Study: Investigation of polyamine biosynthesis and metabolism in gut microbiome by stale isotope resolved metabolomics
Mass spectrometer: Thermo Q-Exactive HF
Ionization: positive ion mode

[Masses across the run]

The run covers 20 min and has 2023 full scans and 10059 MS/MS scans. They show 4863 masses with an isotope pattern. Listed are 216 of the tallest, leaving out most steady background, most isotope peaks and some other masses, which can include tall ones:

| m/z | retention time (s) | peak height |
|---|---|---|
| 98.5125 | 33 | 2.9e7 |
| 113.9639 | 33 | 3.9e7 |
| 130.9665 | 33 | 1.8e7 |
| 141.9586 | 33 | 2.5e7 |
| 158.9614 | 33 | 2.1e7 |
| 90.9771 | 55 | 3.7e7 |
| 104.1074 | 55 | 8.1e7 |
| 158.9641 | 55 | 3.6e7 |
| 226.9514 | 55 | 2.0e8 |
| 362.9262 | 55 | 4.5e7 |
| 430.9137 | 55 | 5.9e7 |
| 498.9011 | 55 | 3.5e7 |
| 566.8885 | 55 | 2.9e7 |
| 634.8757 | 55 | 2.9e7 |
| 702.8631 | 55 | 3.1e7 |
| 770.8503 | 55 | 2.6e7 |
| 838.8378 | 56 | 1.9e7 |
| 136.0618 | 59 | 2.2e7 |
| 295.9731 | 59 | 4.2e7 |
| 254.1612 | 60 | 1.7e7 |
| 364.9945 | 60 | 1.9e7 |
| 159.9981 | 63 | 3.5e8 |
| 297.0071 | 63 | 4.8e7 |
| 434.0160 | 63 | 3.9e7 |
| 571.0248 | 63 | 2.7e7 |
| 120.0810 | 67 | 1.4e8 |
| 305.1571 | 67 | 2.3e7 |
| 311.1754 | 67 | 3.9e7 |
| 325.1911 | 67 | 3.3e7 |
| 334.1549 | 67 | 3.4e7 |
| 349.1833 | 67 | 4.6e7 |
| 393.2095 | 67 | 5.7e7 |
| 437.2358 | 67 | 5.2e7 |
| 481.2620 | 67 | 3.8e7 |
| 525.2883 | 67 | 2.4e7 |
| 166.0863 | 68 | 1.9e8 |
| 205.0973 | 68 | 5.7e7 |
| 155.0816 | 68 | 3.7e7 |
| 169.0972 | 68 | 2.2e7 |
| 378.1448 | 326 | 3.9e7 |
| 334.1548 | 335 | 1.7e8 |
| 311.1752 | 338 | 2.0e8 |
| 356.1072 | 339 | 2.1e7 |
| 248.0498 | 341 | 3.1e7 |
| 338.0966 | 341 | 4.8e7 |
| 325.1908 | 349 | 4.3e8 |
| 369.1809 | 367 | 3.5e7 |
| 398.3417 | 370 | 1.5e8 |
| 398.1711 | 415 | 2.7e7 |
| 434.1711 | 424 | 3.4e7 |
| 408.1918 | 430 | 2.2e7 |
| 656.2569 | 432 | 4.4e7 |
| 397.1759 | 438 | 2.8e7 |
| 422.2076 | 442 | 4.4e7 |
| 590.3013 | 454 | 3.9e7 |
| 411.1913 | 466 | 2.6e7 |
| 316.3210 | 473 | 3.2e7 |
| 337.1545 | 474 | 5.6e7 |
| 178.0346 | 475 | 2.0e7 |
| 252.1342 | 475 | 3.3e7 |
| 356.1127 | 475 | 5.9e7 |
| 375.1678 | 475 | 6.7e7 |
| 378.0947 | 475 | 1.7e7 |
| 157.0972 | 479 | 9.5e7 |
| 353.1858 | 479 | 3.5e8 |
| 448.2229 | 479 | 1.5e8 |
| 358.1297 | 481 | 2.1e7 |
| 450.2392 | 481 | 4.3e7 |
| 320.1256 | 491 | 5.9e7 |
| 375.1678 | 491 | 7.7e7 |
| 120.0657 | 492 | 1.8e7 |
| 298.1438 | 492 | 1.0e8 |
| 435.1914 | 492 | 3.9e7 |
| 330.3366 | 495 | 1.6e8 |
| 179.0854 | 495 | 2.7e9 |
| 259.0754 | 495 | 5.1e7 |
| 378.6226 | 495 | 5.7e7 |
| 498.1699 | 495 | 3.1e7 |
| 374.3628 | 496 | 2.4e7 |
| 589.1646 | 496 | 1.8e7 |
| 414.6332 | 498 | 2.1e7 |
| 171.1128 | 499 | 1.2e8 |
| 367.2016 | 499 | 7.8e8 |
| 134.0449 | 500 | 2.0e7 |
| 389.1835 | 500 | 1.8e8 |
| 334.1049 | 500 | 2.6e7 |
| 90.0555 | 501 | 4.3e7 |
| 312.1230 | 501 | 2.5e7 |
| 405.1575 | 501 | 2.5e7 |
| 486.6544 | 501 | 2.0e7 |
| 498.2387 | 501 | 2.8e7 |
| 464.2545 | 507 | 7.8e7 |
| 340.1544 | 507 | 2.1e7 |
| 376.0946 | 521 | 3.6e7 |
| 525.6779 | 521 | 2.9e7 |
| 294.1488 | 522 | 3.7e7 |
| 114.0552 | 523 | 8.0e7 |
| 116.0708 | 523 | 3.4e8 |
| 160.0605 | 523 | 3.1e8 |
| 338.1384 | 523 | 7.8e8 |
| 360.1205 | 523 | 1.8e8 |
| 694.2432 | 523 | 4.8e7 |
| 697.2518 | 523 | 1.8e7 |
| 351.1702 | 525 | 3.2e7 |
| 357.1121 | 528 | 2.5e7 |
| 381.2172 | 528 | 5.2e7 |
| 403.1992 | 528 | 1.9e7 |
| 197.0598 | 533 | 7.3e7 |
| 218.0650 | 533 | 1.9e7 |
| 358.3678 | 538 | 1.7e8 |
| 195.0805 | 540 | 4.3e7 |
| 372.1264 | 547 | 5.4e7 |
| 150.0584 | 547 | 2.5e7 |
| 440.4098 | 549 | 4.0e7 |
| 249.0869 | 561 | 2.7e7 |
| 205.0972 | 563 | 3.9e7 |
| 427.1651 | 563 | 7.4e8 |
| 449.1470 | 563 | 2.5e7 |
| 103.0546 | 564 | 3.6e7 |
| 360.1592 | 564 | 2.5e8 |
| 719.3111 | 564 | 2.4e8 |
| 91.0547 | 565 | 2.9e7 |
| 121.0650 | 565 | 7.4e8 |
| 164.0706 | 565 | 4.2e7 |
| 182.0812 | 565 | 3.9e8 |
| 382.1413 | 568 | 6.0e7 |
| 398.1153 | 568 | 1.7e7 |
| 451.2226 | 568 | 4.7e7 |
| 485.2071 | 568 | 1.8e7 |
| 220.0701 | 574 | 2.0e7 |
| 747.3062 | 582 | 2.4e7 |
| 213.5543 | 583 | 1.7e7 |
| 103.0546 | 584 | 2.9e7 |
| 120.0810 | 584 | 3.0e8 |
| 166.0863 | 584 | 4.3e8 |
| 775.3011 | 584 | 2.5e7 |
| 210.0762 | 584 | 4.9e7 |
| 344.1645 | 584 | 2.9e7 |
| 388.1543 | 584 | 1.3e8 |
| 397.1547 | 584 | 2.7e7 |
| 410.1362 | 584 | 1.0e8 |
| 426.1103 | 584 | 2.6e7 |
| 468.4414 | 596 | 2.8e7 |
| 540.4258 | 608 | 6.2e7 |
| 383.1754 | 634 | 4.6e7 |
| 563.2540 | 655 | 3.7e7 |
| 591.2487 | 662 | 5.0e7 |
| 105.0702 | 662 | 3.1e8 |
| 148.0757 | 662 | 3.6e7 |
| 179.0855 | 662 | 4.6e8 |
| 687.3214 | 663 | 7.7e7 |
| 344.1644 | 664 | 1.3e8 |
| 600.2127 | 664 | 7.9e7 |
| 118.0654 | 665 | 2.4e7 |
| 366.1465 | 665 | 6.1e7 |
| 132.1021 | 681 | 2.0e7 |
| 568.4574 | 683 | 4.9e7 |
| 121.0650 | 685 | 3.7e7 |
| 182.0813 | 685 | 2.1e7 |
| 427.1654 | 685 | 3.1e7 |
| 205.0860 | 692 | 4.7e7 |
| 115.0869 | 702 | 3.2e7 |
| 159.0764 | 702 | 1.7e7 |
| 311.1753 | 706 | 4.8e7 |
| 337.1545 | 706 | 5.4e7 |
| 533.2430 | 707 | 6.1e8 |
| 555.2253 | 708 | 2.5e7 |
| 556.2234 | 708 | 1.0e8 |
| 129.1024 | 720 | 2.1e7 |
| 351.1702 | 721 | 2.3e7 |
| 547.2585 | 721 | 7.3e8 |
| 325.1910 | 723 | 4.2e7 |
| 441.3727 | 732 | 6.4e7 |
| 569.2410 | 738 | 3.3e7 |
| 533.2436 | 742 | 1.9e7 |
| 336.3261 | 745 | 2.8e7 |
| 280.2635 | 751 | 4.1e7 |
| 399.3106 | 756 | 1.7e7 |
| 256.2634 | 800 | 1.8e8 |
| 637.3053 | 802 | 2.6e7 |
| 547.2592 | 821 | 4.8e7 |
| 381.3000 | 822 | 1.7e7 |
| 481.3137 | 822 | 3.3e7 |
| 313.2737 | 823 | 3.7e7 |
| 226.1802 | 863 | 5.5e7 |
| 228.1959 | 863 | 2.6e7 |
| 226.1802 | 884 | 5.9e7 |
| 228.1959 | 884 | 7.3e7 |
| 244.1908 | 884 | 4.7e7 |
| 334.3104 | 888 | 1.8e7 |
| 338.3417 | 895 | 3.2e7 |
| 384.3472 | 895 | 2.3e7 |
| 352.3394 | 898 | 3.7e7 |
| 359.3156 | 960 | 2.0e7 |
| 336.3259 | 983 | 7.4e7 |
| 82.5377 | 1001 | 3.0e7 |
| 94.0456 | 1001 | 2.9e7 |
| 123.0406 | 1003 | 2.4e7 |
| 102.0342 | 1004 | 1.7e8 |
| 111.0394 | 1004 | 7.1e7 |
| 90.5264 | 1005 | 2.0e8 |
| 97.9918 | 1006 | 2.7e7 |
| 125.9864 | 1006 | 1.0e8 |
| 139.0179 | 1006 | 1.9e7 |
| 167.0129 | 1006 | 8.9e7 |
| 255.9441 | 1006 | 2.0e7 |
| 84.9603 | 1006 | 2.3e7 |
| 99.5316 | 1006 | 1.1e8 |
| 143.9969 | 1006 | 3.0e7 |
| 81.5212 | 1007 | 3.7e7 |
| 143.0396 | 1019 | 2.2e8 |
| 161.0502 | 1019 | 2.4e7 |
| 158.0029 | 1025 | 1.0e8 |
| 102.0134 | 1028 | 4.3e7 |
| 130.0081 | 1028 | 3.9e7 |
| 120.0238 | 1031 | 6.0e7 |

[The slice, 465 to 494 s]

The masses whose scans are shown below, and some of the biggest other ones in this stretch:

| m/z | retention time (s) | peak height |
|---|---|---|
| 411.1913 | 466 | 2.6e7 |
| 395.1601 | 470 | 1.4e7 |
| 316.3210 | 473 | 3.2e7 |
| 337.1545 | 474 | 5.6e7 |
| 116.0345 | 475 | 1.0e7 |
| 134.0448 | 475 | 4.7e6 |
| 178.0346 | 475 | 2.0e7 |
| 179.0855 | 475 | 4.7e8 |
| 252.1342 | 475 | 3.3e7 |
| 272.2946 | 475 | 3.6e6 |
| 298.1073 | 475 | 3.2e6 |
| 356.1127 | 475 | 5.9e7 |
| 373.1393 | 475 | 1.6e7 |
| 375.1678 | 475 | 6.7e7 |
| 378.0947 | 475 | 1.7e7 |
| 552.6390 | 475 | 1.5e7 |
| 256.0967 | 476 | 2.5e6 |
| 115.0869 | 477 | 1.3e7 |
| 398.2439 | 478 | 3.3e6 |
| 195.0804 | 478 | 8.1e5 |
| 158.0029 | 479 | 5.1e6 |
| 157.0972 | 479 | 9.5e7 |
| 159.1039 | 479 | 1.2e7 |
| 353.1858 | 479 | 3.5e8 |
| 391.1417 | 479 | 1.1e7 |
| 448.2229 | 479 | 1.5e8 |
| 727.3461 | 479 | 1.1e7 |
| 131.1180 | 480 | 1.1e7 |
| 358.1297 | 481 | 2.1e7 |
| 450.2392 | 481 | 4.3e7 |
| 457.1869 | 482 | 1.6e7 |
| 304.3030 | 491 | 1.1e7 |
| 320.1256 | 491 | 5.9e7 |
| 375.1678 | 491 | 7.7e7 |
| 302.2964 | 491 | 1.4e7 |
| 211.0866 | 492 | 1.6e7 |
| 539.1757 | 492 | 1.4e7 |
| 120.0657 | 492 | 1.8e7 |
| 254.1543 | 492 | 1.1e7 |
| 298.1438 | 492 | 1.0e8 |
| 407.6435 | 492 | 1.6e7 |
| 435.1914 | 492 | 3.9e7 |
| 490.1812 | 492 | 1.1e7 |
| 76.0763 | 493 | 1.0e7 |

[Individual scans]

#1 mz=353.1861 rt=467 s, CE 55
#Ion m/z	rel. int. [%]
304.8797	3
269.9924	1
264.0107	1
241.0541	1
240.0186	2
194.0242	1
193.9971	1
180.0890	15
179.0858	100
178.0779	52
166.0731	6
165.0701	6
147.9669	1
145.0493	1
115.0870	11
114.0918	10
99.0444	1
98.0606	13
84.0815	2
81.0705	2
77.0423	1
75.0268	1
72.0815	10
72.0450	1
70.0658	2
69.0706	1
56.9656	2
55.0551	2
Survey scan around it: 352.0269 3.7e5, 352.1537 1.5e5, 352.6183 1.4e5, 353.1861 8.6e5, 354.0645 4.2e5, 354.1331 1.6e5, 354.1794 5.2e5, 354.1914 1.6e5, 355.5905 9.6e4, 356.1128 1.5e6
C21H25N2O3+; most likely C21H24N2O3 as [M+H]+. No structure assigned. Estimated probability 0.95. Class: Fluorenes.
Annotated peaks:
  179.0858 C14H11+ (loss of C7H14N2O3)
  178.0779 C14H10+•
  165.0701 C13H9+ (loss of C8H16N2O3)
  115.0870 C5H11N2O+
  114.0918 C6H12NO+
  98.0606 C5H8NO+
  72.0815 C4H10N+
Candidates for C21H24N2O3 [M+H]+, with the chance of each:
  CC(=O)NCCCCNC(=O)OCC1c2ccccc2-c2ccccc21 (in silico), p=0.22
  not listed, p=0.78

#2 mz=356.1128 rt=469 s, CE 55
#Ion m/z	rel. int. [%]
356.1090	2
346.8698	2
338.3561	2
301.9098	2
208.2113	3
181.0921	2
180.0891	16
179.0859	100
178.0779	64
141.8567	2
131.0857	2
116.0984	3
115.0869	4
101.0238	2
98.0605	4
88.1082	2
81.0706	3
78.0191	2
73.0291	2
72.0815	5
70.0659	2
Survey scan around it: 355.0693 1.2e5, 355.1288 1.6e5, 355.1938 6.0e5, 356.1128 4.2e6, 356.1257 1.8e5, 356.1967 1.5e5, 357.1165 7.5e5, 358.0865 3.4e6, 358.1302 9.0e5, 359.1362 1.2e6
Best ion formula, uncertain: C19H18NO6+. Estimated probability 0.80.
Annotated peaks:
  179.0859 C14H11+ (loss of C5H7NO6)
  178.0779 C14H10+•
  72.0815 C4H10N+

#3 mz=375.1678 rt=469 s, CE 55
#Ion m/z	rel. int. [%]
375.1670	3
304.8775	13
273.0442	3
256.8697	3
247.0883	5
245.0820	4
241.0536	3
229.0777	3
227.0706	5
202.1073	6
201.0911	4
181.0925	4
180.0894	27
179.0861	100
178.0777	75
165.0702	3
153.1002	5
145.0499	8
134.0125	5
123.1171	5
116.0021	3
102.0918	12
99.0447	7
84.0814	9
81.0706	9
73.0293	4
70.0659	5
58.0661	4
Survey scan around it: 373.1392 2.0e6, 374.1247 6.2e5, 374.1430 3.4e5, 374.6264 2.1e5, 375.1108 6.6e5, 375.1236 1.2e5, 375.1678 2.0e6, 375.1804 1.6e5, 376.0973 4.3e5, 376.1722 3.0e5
C21H24N2NaO3+; most likely C21H24N2O3 as [M+Na]+. No structure assigned. This ion alone may not settle the call. Estimated probability 0.90.
Annotated peaks:
  375.1670 C21H24N2NaO3+ precursor
  247.0883 C16H11N2O+
  227.0706 C14H11O3+ (loss of C7H13N2Na)
  179.0861 C14H11+ (loss of C7H13N2NaO3)
  178.0777 C14H10+•
  153.1002 C6H14N2NaO+
  123.1171 C9H15+
  102.0918 C5H12NO+
  99.0447 C5H7O2+
  84.0814 C5H10N+
  81.0706 C6H9+
  73.0293 C3H5O2+
  70.0659 C4H8N+
  58.0661 C3H8N+

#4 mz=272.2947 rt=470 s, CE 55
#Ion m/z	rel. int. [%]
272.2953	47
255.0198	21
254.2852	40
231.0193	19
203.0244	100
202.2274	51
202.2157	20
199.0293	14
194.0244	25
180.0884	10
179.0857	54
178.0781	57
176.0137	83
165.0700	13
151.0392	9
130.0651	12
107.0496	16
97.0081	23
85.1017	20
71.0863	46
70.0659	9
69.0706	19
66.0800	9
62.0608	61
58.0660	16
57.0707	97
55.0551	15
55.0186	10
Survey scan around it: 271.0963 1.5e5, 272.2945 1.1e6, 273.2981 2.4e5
Best ion formula, uncertain: C17H38NO+. The call may need more than this one scan.

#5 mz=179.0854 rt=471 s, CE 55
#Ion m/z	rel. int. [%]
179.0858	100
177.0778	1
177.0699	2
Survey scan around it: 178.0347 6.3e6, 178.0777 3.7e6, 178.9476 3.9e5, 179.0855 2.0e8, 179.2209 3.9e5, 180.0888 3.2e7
Ion formula C14H11+; adduct and structure open. May be an in-source fragment.

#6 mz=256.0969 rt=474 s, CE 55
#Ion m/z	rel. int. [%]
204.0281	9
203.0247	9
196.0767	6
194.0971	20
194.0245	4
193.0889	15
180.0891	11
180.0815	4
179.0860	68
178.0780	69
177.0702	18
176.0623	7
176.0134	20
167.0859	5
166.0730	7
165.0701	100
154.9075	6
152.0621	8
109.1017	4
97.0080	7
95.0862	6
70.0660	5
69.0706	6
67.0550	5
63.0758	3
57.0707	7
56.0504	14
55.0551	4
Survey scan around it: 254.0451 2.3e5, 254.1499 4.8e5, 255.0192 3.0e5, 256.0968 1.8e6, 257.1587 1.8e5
C15H14NO3+; most likely C15H13NO3 as [M+H]+. No structure assigned. Estimated probability 0.93.
Annotated peaks:
  196.0767 C13H10NO+ (loss of C2H4O2)
  194.0971 C14H12N+ (loss of CH2O3)
  193.0889 C14H11N+•
  179.0860 C14H11+ (loss of CH3NO3)
  178.0780 C14H10+•
  177.0702 C14H9+ (loss of CH5NO3)
  167.0859 C13H11+ (loss of C2H3NO3)
  165.0701 C13H9+ (loss of C2H5NO3)
  70.0660 C4H8N+ (loss of C11H6O3)
  69.0706 C5H9+ (loss of C10H5NO3)
  67.0550 C5H7+ (loss of C10H7NO3)
  56.0504 C3H6N+
  55.0551 C4H7+

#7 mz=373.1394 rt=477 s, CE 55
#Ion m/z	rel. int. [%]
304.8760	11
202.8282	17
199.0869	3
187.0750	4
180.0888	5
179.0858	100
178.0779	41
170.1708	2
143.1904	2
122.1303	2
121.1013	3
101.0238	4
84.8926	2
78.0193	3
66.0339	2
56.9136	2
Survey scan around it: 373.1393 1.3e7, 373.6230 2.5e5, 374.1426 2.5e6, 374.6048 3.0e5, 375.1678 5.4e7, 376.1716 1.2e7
Appears at about the same time as scan 2, and together they fit one molecule, C19H17NO6, as [M+H]+ there and [M+NH4]+ here. The ion is then C19H21N2O6+.
Annotated peaks:
  179.0858 C14H11+ (loss of C5H10N2O6)
  178.0779 C14H10+•
Candidates for C19H17NO6 [M+NH4]+, with the chance of each:
  O=C(O)CCC(=O)NOC(=O)OCC1c2ccccc2-c2ccccc21, p=0.17
  O=C(O)CCC(=O)ONC(=O)OCC1c2ccccc2-c2ccccc21 (in silico), p=0.06
  O=C(O)CCC(=O)NOC(=O)OCc1cccc2c1Cc1ccccc1-2, p=0.03
  not listed, p=0.74

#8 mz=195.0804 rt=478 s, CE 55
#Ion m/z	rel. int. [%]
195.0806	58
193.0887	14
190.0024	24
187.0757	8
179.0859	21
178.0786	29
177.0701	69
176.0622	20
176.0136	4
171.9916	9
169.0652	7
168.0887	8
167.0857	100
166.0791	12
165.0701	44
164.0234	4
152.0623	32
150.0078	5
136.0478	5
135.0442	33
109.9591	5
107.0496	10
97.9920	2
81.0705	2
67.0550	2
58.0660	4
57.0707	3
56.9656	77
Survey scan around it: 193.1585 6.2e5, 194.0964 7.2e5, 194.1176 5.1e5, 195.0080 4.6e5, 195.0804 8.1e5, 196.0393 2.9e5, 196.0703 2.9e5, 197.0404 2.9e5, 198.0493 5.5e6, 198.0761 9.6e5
C14H11O+; most likely C14H10O as [M+H]+. No structure assigned. Estimated probability 0.72.
Annotated peaks:
  195.0806 C14H11O+ precursor
  178.0786 C14H10+•
  177.0701 C14H9+ (loss of H2O)
  176.0622 C14H8+•
  169.0652 C12H9O+ (loss of C2H2)
  167.0857 C13H11+ (loss of CO)
  166.0791 C13H10+•
  165.0701 C13H9+ (loss of CH2O)
  152.0623 C12H8+•
  107.0496 C7H7O+ (loss of C7H4)
Candidates for C14H10O [M+H]+, with the chance of each:
  9-phenanthrol, Oc1cc2ccccc2c2ccccc12, p=0.06
  9,10-epoxy-9,10-dihydrophenanthrene, c1ccc2c(c1)-c1ccccc1C1OC21, p=0.04
  1-Hydroxyphenanthrene, Oc1cccc2c1ccc1ccccc12, p=0.03
  not listed, p=0.87

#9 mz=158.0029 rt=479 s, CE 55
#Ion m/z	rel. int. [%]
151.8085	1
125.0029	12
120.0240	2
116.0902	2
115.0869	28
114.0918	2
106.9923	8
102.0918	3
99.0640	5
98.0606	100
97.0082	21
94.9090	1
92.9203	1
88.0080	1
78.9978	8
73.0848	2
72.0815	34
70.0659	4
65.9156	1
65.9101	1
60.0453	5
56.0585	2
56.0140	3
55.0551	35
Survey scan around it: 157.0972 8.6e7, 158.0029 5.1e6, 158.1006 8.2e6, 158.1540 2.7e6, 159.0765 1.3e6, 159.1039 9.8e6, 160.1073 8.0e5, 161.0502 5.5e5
Unknown. The spectrum may be mixed.

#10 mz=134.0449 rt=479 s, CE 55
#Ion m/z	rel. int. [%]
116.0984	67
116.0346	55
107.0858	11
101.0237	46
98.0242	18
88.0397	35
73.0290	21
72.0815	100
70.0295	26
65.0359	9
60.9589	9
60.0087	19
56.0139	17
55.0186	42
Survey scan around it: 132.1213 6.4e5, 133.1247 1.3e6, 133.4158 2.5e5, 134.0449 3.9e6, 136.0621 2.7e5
C4H8NO4+; most likely C4H7NO4 as [M+H]+. No structure assigned. Estimated probability 0.98.
Annotated peaks:
  116.0346 C4H6NO3+ (loss of H2O)
  98.0242 C4H4NO2+ (loss of 2 H2O)
  88.0397 C3H6NO2+ (loss of CH2O2)
  73.0290 C3H5O2+ (loss of CH3NO2)
  70.0295 C3H4NO+ (loss of CH2O2 + H2O)
  60.0087 CH2NO2+ (loss of C3H6O2)
  56.0139 C2H2NO+ (loss of C2H6O3)
  55.0186 C3H3O+ (loss of CH5NO3)
Candidates for C4H7NO4 [M+H]+, with the chance of each:
  4-(hydroxyamino)-4-oxobutanoic acid, O=C(O)CCC(=O)NO, p=0.39
  N,4-dihydroxy-3-oxobutanamide, O=C(CO)CC(=O)NO, p=0.05
  N,4-dihydroxy-2-oxobutanamide, O=C(CCO)C(=O)NO, p=0.04
  N-hydroperoxy-4-oxobutanamide, O=CCCC(=O)NOO, p=0.04
  N,N-dihydroxy-4-oxobutanamide, O=CCCC(=O)N(O)O, p=0.04
  not listed, p=0.44

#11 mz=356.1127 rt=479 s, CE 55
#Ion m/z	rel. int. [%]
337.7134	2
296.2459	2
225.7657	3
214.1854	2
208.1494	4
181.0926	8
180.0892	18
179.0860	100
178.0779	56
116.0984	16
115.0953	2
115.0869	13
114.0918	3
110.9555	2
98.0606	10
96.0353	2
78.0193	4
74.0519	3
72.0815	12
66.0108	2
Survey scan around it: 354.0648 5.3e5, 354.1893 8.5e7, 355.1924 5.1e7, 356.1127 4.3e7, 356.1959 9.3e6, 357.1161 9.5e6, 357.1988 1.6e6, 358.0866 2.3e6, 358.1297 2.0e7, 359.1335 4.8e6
Appears at about the same time as scan 7, and together they fit one molecule, C19H17NO6, as [M+NH4]+ there and [M+H]+ here. That would make the ion C19H18NO6+.
Annotated peaks:
  179.0860 C14H11+ (loss of C5H7NO6)
  178.0779 C14H10+•
  98.0606 C5H8NO+
  78.0193 CH4NO3+
  72.0815 C4H10N+
Candidates for C19H17NO6 [M+H]+, with the chance of each:
  2-(9H-fluoren-9-ylmethoxycarbonylamino)butanedioic acid, O=C(O)CC(NC(=O)OCC1c2ccccc2-c2ccccc21)C(=O)O, p=0.19
  O=C(O)CCC(=O)NOC(=O)OCC1c2ccccc2-c2ccccc21, p=0.12
  O=C(O)CCC(=O)ONC(=O)OCC1c2ccccc2-c2ccccc21 (in silico), p=0.09
  O=C(O)CCC(=O)NOC(=O)OCc1cccc2c1Cc1ccccc1-2, p=0.04
  not listed, p=0.56

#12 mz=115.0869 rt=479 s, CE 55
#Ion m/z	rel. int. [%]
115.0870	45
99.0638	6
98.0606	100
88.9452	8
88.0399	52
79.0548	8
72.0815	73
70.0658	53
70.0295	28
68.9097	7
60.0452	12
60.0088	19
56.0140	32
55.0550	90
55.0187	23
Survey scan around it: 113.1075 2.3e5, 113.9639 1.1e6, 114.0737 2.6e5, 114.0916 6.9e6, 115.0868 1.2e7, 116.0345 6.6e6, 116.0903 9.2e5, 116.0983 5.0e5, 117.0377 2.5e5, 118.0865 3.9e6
Appears at about the same time as scan 1, which has this ion among its fragments, so it may be a piece formed before the scan. Without that clue: C5H11N2O+; most likely C5H10N2O as [M+H]+. No structure assigned. Estimated probability 0.86.
Annotated peaks:
  115.0870 C5H11N2O+ precursor
  98.0606 C5H8NO+ (loss of NH3)
  72.0815 C4H10N+ (loss of HNCO)
  70.0658 C4H8N+ (loss of CH3NO)
  70.0295 C3H4NO+ (loss of C2H7N)
  60.0452 C2H6NO+ (loss of C3H5N)
  56.0140 C2H2NO+ (loss of C3H9N)
  55.0550 C4H7+ (loss of CH4N2O)
  55.0187 C3H3O+ (loss of C2H8N2)
Candidates for C5H10N2O [M+H]+, with the chance of each:
  1,3-diazepan-2-one, O=C1NCCCCN1, p=0.16
  pyrrolidine-1-carboxamide, NC(=O)N1CCCC1, p=0.15
  not listed, p=0.69

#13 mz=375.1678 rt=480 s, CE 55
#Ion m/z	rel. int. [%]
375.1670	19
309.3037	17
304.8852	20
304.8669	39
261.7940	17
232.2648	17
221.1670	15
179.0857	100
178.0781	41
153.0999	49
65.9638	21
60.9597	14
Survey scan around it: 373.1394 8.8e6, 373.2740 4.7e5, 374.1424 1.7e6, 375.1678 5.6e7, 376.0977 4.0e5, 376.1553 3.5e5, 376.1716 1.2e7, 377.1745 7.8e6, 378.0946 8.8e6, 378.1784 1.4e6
C21H24N2NaO3+; most likely C21H24N2O3 as [M+Na]+. No structure assigned. This ion alone may not settle the call. Estimated probability 0.90.
Annotated peaks:
  375.1670 C21H24N2NaO3+ precursor
  179.0857 C14H11+ (loss of C7H13N2NaO3)
  178.0781 C14H10+•
  153.0999 C6H14N2NaO+

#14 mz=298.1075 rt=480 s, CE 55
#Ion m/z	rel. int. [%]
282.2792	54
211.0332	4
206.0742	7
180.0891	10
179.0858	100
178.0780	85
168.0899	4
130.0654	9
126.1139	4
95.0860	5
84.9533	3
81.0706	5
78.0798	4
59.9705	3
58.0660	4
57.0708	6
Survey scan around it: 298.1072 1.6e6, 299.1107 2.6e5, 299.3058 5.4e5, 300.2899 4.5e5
Best ion formula, uncertain: C17H16NO4+. Estimated probability 0.79.
Annotated peaks:
  179.0858 C14H11+ (loss of C3H5NO4)
  178.0780 C14H10+•
  130.0654 C9H8N+ (loss of C8H8O4)
  95.0860 C7H11+
  81.0706 C6H9+
  57.0708 C4H9+

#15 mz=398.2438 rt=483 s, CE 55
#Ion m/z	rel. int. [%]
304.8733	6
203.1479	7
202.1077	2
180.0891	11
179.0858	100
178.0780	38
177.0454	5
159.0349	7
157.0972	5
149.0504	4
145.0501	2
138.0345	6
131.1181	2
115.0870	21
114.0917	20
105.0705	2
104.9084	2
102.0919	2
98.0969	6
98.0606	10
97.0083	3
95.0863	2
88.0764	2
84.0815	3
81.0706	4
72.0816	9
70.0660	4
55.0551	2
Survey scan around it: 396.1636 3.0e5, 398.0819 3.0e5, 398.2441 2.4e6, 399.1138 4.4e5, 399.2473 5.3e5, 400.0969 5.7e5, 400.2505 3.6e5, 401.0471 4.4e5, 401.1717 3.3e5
Tentative formulas, best first: C23H32N3O3+, score 0.81. If right, neutral C23H31N3O3, [M+H]+. If C23H32N3O3+: fragments: 179.0858 C14H11+, 157.0972 C7H13N2O2+, 115.0870 C5H11N2O+, 114.0917 C6H12NO+, 98.0969 C6H12N+, 98.0606 C5H8NO+, 81.0706 C6H9+, 72.0816 C4H10N+, 70.0660 C4H8N+.

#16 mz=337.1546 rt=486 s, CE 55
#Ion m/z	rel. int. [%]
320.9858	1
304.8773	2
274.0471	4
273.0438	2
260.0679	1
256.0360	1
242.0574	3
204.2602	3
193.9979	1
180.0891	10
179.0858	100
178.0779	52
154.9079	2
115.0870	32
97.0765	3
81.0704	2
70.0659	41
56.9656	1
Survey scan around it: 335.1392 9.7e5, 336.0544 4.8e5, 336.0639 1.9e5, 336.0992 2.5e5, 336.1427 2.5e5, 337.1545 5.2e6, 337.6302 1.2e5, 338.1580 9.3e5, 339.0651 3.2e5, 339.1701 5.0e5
C20H21N2O3+; most likely C20H20N2O3 as [M+H]+. No structure assigned. Estimated probability 0.88.
Annotated peaks:
  179.0858 C14H11+ (loss of C6H10N2O3)
  178.0779 C14H10+•
  115.0870 C5H11N2O+
  70.0659 C4H8N+
Candidates, with the chance of each:
  O=C(NC1CCCNC1=O)OCC1c2ccccc2-c2ccccc21 as [M+H]+ (in silico), p=0.16
  NCCCC(NC(=O)OCC1c2ccccc2-c2ccccc21)C(=O)O as [M+H-H2O]+, p=0.12
  not listed, p=0.72

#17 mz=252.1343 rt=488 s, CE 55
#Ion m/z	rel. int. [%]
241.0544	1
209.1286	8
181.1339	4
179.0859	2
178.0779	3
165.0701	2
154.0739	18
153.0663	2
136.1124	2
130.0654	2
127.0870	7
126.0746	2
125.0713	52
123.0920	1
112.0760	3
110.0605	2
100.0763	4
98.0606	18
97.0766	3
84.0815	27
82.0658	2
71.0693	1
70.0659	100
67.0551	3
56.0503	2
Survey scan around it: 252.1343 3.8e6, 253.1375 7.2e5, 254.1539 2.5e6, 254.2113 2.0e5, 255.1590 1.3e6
Best ion formula, uncertain: C12H18N3O3+. Estimated probability 0.51.
Annotated peaks:
  209.1286 C11H17N2O2+ (loss of HNCO)
  181.1339 C10H17N2O+ (loss of C2HNO2)
  154.0739 C7H10N2O2+•
  127.0870 C6H11N2O+ (loss of C6H7NO2)
  125.0713 C6H9N2O+ (loss of C6H9NO2)
  98.0606 C5H8NO+ (loss of C7H10N2O2)
  84.0815 C5H10N+ (loss of C7H8N2O3)
  70.0659 C4H8N+ (loss of C8H10N2O3)

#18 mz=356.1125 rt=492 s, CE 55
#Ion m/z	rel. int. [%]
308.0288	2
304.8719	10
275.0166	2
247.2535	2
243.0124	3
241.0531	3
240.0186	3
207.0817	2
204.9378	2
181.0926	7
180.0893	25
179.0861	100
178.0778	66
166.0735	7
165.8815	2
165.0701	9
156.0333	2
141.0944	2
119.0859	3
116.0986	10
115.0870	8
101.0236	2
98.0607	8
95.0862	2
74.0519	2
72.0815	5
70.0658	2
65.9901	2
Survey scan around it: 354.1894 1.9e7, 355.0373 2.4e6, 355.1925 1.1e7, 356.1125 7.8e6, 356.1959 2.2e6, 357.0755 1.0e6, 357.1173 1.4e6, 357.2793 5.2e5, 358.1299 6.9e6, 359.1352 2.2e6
This mass peaks at the same time as that of scan 7, and together they fit one molecule, C19H17NO6, as [M+NH4]+ there and [M+H]+ here. The ion is then C19H18NO6+.
Annotated peaks:
  179.0861 C14H11+ (loss of C5H7NO6)
  178.0778 C14H10+•
  165.0701 C13H9+ (loss of C6H9NO6)
  98.0607 C5H8NO+
  72.0815 C4H10N+

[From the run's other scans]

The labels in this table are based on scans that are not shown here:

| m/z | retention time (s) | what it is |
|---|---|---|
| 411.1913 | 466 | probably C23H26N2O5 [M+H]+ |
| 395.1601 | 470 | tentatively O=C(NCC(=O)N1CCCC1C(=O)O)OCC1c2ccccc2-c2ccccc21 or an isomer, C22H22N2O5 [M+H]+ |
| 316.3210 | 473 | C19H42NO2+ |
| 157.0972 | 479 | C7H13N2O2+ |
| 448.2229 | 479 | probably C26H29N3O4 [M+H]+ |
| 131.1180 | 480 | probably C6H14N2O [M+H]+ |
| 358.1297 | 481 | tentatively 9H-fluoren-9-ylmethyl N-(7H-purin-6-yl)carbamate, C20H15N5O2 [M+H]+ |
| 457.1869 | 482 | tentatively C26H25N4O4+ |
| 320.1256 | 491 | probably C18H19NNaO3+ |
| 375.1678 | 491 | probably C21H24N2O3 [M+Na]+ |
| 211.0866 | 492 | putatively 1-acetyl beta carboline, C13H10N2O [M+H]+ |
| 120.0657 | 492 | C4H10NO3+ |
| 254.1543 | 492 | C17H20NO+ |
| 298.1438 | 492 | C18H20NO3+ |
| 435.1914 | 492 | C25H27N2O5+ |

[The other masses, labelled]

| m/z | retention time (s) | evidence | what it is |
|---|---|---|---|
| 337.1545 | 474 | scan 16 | probably C20H20N2O3 [M+H]+ |
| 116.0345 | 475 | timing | probably [M+H-H2O]+ of the molecule that gives 134.0448 (C4H7NO4) |
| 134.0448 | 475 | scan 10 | probably C4H7NO4 [M+H]+ |
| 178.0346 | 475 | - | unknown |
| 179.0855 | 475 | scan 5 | probably C14H11+ |
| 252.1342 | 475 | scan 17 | tentatively C12H18N3O3+ |
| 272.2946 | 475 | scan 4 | tentatively C17H38NO+ |
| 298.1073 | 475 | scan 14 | tentatively C17H16NO4+ |
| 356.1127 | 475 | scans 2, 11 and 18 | probably C19H17NO6 [M+H]+ |
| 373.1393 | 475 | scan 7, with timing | probably [M+NH4]+ of the molecule that gives 356.1127 (C19H17NO6) |
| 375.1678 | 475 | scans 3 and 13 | probably C21H24N2O3 [M+Na]+ |
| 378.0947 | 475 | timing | probably [M+Na]+ of the molecule that gives 356.1127 (C19H17NO6) |
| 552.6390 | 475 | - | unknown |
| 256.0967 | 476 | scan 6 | probably C15H13NO3 [M+H]+ |
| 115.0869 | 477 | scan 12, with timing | C5H11N2O+, probably an in-source fragment of the molecule that gives 353.1858 (C21H24N2O3) |
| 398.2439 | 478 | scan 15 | unknown |
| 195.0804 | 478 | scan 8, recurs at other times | probably C14H10O [M+H]+ (perhaps background, or a peak's tail) |
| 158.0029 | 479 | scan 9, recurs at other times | unknown (perhaps background, or a peak's tail) |
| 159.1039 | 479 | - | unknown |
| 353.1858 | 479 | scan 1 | probably C21H24N2O3 [M+H]+ |
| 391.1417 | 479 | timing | probably [M+K]+ of the molecule that gives 353.1858 (C21H24N2O3) |
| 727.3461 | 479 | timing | probably [2M+Na]+ of the molecule that gives 353.1858 (C21H24N2O3) |
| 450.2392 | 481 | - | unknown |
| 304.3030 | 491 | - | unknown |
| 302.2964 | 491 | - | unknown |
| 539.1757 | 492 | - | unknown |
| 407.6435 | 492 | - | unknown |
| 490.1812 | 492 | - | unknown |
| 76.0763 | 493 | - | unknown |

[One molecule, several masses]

- At 475 s, 3 masses probably come from one molecule, C19H17NO6: 356.1127 [M+H]+, 378.0947 [M+Na]+ and 373.1393 [M+NH4]+.
- At 475 s, 2 masses probably come from one molecule, C4H7NO4: 134.0448 [M+H]+ and 116.0345 [M+H-H2O]+.
- At 479 s, 4 masses probably come from one molecule, C21H24N2O3: 353.1858 [M+H]+, 391.1417 [M+K]+, 727.3461 [2M+Na]+ and 115.0869 fragment.